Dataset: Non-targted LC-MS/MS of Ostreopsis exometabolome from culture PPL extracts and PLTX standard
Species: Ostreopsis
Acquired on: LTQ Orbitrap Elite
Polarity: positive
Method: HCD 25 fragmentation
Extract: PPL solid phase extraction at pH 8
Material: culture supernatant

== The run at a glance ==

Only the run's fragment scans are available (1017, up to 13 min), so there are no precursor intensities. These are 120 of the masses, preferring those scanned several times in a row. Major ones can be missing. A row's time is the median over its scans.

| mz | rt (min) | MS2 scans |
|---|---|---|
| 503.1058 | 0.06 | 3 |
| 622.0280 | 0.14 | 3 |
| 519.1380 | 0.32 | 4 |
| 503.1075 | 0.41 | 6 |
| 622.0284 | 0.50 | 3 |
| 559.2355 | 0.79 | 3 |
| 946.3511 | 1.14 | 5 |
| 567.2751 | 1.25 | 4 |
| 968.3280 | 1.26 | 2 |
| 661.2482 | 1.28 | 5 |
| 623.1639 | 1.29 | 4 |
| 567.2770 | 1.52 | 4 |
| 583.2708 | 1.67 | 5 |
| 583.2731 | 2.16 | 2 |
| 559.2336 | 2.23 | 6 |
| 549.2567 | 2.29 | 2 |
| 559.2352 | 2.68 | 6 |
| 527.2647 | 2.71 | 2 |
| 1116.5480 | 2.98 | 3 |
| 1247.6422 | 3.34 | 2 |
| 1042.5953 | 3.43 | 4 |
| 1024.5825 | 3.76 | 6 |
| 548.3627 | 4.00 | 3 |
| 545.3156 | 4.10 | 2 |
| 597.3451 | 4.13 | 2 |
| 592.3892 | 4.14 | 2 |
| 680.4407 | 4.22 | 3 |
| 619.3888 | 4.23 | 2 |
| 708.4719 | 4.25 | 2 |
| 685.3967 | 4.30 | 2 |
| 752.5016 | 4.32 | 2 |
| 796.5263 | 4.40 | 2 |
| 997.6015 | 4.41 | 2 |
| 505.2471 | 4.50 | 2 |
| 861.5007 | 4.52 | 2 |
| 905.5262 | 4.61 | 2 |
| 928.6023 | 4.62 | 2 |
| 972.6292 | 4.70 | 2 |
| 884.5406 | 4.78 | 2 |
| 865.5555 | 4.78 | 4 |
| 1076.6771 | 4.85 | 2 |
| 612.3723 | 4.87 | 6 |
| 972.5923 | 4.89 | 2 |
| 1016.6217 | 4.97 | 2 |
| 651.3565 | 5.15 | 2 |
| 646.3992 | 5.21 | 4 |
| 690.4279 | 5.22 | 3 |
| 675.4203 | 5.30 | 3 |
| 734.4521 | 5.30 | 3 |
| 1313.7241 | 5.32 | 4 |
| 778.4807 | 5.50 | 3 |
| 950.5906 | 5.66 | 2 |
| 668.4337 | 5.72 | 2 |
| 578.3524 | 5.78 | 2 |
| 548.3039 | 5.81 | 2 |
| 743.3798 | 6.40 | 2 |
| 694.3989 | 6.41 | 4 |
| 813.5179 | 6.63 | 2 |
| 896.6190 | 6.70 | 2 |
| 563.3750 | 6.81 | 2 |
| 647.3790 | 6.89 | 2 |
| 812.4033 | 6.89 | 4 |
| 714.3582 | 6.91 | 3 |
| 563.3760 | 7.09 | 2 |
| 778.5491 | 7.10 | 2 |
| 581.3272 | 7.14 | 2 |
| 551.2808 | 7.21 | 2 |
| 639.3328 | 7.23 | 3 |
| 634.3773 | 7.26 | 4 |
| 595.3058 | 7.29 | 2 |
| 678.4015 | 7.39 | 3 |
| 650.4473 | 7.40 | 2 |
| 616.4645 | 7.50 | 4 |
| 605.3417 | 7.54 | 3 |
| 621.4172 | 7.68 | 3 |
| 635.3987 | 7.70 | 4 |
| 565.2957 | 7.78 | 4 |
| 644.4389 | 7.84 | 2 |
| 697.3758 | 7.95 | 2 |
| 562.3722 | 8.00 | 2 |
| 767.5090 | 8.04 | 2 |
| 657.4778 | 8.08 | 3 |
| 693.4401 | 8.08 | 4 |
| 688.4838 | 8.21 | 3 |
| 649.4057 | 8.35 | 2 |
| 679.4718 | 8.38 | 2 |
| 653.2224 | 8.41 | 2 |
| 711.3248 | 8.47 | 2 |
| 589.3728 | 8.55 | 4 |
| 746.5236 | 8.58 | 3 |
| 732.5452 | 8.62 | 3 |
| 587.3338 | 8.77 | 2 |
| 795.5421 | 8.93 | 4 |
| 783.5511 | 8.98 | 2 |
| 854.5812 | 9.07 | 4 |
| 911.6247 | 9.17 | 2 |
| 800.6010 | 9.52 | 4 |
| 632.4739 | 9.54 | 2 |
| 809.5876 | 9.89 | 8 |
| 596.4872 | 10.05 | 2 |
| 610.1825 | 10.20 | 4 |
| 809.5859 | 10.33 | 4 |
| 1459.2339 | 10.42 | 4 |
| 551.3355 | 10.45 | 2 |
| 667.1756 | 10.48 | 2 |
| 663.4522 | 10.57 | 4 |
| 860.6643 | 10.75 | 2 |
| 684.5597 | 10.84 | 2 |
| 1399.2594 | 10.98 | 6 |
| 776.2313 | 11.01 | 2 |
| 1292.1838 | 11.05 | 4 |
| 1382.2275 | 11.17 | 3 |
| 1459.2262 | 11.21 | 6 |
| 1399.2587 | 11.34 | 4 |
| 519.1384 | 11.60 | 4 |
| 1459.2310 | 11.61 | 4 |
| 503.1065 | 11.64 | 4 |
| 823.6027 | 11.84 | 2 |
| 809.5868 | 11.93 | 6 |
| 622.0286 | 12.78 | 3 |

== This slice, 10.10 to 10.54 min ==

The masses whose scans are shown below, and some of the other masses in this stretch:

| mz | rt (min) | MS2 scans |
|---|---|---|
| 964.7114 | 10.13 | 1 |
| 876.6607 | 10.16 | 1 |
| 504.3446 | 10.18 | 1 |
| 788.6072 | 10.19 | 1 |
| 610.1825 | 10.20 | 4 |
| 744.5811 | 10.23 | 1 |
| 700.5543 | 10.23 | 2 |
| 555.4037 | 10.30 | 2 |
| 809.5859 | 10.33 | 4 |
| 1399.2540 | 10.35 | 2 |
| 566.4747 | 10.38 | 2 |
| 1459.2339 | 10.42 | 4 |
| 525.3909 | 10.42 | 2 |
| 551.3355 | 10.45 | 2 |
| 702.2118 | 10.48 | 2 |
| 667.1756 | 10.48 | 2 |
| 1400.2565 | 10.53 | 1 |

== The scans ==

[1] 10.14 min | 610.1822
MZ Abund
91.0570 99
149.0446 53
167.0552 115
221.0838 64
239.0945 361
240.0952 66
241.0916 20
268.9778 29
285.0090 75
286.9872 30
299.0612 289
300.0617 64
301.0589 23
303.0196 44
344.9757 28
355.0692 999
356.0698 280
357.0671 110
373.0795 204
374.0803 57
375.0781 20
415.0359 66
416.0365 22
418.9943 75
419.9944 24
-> Reads as siloxane background ion. Estimated probability 0.95.

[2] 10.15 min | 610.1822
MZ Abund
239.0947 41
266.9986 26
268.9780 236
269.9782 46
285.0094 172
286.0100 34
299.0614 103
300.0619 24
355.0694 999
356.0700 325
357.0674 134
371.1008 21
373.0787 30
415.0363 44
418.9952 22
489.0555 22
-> Reads as siloxane background ion. Estimated probability 0.95.

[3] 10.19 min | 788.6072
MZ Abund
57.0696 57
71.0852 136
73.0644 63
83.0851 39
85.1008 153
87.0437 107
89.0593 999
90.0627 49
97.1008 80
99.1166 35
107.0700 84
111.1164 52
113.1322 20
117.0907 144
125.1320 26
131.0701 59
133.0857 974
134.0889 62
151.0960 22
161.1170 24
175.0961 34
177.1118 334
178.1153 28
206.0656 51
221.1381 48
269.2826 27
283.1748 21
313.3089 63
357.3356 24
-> Tentatively CCCCCCCCCCCCCCCCOCCOCCOCCOCCOCCOCCOCCOCCOCCOCCOCCOCCO or a related isomer (C40H82O13, [M+NH4]+). Estimated probability 0.52. Class: Organooxygen compounds.
Peak formulas, by exact mass:
- 313.3089 = C20H41O2+
- 221.1381 = C10H21O5+
- 206.0656 = C7H12NO6+
- 177.1118 = C8H17O4+
- 131.0701 = C6H11O3+
- 117.0907 = C6H13O2+
- 111.1164 = C8H15+
- 107.0700 = C4H11O3+
- 97.1008 = C7H13+
- 89.0593 = C4H9O2+
- 87.0437 = C4H7O2+
- 85.1008 = C6H13+
- 73.0644 = C4H9O+
- 71.0852 = C5H11+
- 57.0696 = C4H9+
Chance of each structure for C40H82O13 [M+NH4]+:
- CCCCCCCCCCCCCCCCOCCOCCOCCOCCOCCOCCOCCOCCOCCOCCOCCOCCO, p=0.38
- CCCCCCCCC(CCCCCC)COCCOCCOCCOCCOCCOCCOCCOCCOCCOCCOCCOCCO, p=0.05
- CCCCCCCCCCCCC(CC)COCCOCCOCCOCCOCCOCCOCCOCCOCCOCCOCCOCCO, p=0.04
- something else, p=0.53

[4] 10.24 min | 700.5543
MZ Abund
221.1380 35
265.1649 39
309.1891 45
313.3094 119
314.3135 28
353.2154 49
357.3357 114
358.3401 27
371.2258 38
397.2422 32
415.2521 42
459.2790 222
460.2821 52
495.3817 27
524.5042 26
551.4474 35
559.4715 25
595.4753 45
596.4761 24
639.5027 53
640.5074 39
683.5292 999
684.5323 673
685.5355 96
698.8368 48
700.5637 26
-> Likely formula C36H74O11 ([M+NH4]+, ion C36H78NO11+). Estimated probability 0.86.
Peak formulas, by exact mass:
- 700.5637 = C36H78NO11+ (precursor)
- 683.5292 = C36H75O11+
- 639.5027 = C34H71O10+
- 595.4753 = C32H67O9+
- 459.2790 = C20H43O11+
- 415.2521 = C18H39O10+
- 357.3357 = C22H45O3+
- 353.2154 = C16H33O8+
- 313.3094 = C20H41O2+
- 309.1891 = C14H29O7+
Chance of each structure for C36H74O11 [M+NH4]+:
- CCCCCCCCCCCCCCCCOCCOCCOCCOCCOCCOCCOCCOCCOCCOCCO, p=0.48
- something else, p=0.52

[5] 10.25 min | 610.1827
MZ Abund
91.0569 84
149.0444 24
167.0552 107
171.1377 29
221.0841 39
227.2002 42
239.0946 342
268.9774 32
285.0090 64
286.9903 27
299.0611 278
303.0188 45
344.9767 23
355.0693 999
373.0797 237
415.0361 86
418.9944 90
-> Reads as siloxane background ion. Estimated probability 0.95.

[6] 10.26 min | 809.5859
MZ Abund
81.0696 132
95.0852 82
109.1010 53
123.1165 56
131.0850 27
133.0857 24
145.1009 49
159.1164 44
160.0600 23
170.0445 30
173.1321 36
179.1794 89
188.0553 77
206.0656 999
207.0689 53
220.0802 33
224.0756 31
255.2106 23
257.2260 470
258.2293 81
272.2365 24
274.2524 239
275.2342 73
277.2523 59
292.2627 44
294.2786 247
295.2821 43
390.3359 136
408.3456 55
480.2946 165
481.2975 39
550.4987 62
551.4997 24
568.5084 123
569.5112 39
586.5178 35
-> Small ions: 123.1165 C9H15+, 109.1010 C8H13+, 95.0852 C7H11+, 81.0696 C6H9+.

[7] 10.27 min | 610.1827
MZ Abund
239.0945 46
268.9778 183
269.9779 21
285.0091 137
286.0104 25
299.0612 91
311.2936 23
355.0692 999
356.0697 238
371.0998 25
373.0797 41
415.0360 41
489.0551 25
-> Reads as siloxane background ion. Estimated probability 0.95.

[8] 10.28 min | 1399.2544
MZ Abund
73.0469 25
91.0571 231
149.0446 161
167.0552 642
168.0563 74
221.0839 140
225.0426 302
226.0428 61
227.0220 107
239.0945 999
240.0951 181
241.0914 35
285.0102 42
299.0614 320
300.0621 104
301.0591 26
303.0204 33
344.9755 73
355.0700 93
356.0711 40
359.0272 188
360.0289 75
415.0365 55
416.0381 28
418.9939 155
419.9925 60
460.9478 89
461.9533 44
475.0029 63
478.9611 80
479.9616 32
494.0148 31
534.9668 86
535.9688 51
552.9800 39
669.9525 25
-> Reads as siloxane background ion. Estimated probability 0.95.

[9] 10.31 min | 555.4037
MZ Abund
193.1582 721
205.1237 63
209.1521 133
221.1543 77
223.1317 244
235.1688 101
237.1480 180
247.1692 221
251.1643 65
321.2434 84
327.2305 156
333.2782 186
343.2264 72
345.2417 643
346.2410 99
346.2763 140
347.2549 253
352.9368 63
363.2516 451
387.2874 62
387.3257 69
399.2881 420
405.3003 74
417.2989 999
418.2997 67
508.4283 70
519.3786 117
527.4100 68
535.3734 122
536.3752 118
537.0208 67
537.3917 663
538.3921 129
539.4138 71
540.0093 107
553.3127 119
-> Composition C35H55O5+; not identified further. Estimated probability 0.91.
Peak formulas, by exact mass:
- 537.3917 = C35H53O4+
- 527.4100 = C34H55O4+
- 417.2989 = C26H41O4+
- 405.3003 = C25H41O4+
- 399.2881 = C26H39O3+
- 387.3257 = C26H43O2+
- 387.2874 = C25H39O3+
- 363.2516 = C22H35O4+
- 345.2417 = C22H33O3+
- 343.2264 = C22H31O3+
- 333.2782 = C22H37O2+
- 327.2305 = C22H31O2+
- 321.2434 = C20H33O3+
- 251.1643 = C15H23O3+
- 247.1692 = C16H23O2+
- 237.1480 = C14H21O3+
- 235.1688 = C15H23O2+
- 223.1317 = C13H19O3+
- 221.1543 = C14H21O2+
- 193.1582 = C13H21O+

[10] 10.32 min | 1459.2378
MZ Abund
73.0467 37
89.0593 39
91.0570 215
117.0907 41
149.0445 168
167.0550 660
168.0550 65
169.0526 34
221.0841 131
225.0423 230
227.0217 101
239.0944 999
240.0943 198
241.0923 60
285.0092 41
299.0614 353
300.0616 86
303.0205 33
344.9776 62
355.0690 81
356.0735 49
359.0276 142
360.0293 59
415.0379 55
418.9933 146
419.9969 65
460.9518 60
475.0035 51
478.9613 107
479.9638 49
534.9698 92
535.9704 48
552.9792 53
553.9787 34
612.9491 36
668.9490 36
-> Reads as siloxane background ion. Estimated probability 0.95.

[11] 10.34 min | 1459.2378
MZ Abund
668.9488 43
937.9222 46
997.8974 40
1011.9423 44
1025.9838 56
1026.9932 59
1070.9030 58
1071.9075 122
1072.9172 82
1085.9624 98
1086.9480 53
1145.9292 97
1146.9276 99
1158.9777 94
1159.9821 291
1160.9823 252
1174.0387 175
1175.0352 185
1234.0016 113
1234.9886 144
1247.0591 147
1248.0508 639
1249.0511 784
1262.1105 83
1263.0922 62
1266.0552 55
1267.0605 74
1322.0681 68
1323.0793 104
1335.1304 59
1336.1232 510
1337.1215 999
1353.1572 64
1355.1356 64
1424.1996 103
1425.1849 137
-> Reads as siloxane background ion. A better scan would help confirm this. Estimated probability 0.93.

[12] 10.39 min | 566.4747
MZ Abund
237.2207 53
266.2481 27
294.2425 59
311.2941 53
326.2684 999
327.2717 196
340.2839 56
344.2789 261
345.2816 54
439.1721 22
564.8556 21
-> Likely formula C34H63NO5 ([M+H]+, ion C34H64NO5+). Estimated probability 0.92. Class: Carboxylic acids and derivatives. A better scan would help confirm this.
Peak formulas, by exact mass:
- 344.2789 = C19H38NO4+
- 340.2839 = C20H38NO3+
- 326.2684 = C19H36NO3+
- 311.2941 = C20H39O2+
- 294.2425 = C18H32NO2+
- 237.2207 = C16H29O+
Chance of each structure for C34H63NO5 [M+H]+:
- COC(=O)CNC(=O)CC(CCCCCCCCCCC(C)C)OC(=O)CCC=CCCCCCCCC(C)C (in silico), p=0.12
- something else, p=0.88

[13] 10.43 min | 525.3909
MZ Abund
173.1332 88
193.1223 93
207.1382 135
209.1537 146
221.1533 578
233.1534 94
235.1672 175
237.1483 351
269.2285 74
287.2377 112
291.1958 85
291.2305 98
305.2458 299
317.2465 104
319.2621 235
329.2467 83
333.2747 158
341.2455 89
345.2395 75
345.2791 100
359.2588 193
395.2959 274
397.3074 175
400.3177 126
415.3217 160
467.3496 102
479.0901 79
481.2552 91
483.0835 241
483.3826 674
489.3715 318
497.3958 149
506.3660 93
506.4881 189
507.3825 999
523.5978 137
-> Precursor loses CO to 497.3958. Ranked ion formulas (unconfirmed): C32H54NaO4+ 0.52. The first would be C32H54O4 as [M+Na]+. If C32H54NaO4+: assigned ions: 507.3825 C32H52NaO3+, 497.3958 C31H54NaO3+, 483.3826 C32H51O3+, 415.3217 C27H43O3+, 359.2588 C23H35O3+, 345.2791 C23H37O2+, 345.2395 C20H34NaO3+, 333.2747 C20H38NaO2+, 329.2467 C22H33O2+, 319.2621 C21H35O2+, 317.2465 C21H33O2+, 291.1958 C18H27O3+, 287.2377 C20H31O+, 237.1483 C14H21O3+, 235.1672 C13H24NaO2+, 233.1534 C15H21O2+, 221.1533 C14H21O2+, 209.1537 C13H21O2+, 207.1382 C13H19O2+, 193.1223 C12H17O2+.

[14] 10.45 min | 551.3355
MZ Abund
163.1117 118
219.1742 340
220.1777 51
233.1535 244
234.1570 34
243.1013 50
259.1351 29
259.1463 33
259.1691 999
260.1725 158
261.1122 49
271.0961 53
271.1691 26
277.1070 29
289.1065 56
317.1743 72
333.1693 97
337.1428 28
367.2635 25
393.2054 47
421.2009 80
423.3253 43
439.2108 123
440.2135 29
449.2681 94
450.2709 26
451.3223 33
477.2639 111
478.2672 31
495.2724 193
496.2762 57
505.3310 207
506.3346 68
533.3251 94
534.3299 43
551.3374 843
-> Likely formula C34H46O6 ([M+H]+, ion C34H47O6+). Estimated probability 0.77.
Peak formulas, by exact mass:
- 551.3374 = C34H47O6+ (precursor)
- 533.3251 = C34H45O5+
- 505.3310 = C33H45O4+
- 495.2724 = C30H39O6+
- 477.2639 = C30H37O5+
- 449.2681 = C29H37O4+
- 439.2108 = C26H31O6+
- 423.3253 = C29H43O2+
- 421.2009 = C26H29O5+
- 393.2054 = C25H29O4+
- 333.1693 = C19H25O5+
- 317.1743 = C19H25O4+
- 289.1065 = C16H17O5+
- 271.0961 = C16H15O4+
- 261.1122 = C15H17O4+
- 259.1691 = C17H23O2+
- 243.1013 = C15H15O3+
- 233.1535 = C15H21O2+
- 219.1742 = C15H23O+
- 163.1117 = C11H15O+

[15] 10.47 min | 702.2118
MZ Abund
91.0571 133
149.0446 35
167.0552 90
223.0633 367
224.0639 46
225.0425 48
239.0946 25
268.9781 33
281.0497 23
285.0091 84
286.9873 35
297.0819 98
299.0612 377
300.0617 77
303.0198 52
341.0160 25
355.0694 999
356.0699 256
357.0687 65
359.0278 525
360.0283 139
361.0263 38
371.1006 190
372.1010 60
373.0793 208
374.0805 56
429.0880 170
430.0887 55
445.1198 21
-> Reads as siloxane background ion. Estimated probability 0.95.

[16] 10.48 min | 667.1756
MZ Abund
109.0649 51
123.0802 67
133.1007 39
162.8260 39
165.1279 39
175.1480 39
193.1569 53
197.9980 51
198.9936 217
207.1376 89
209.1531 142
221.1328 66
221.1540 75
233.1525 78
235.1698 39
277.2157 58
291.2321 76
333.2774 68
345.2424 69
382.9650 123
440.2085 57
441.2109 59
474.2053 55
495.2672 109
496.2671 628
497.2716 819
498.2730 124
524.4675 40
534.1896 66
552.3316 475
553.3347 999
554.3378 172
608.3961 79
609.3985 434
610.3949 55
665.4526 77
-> Reads as siloxane background ion. A better scan would help confirm this. Estimated probability 0.93.

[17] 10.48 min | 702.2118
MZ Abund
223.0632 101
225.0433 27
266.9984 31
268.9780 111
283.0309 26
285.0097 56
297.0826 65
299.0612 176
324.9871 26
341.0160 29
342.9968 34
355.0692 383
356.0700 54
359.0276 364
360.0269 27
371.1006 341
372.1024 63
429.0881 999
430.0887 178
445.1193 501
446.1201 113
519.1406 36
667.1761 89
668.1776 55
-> Reads as siloxane background ion. Estimated probability 0.95.

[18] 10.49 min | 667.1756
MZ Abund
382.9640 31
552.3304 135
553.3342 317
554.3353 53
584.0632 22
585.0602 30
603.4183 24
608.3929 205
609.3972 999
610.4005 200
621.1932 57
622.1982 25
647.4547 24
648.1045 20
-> Reads as siloxane background ion. A better scan would help confirm this. Estimated probability 0.93.

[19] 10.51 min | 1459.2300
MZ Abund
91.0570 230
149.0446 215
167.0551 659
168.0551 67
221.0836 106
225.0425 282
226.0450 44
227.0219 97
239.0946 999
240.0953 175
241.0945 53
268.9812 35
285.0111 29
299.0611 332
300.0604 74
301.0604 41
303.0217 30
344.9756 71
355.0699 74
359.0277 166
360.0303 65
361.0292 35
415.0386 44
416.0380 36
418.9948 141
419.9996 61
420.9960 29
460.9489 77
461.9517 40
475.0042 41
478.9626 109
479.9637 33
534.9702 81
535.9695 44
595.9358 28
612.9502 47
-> Reads as siloxane background ion. Estimated probability 0.95.

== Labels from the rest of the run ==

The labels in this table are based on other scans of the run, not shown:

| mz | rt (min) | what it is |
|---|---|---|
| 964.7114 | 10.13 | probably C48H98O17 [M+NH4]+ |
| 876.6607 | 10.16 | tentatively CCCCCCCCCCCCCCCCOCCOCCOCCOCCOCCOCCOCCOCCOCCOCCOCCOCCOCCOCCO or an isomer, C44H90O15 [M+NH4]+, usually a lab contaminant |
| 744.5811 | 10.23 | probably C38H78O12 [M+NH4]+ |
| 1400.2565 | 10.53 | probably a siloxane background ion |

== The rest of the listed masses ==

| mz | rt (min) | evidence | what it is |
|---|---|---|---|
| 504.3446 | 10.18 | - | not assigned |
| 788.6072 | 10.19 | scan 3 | tentatively CCCCCCCCCCCCCCCCOCCOCCOCCOCCOCCOCCOCCOCCOCCOCCOCCOCCO or an isomer, C40H82O13 [M+NH4]+, usually a lab contaminant |
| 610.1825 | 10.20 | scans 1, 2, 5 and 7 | probably a siloxane background ion |
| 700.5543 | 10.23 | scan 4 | probably C36H74O11 [M+NH4]+ |
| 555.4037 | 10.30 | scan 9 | C35H55O5+ |
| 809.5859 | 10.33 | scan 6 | not assigned |
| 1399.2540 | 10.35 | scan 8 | probably a siloxane background ion |
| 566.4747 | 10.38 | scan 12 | probably C34H63NO5 [M+H]+ |
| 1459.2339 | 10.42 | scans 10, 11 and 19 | probably a siloxane background ion |
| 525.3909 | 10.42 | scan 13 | not assigned |
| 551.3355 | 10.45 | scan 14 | probably C34H46O6 [M+H]+ |
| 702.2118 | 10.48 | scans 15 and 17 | probably a siloxane background ion |
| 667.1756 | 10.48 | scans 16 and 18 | probably a siloxane background ion |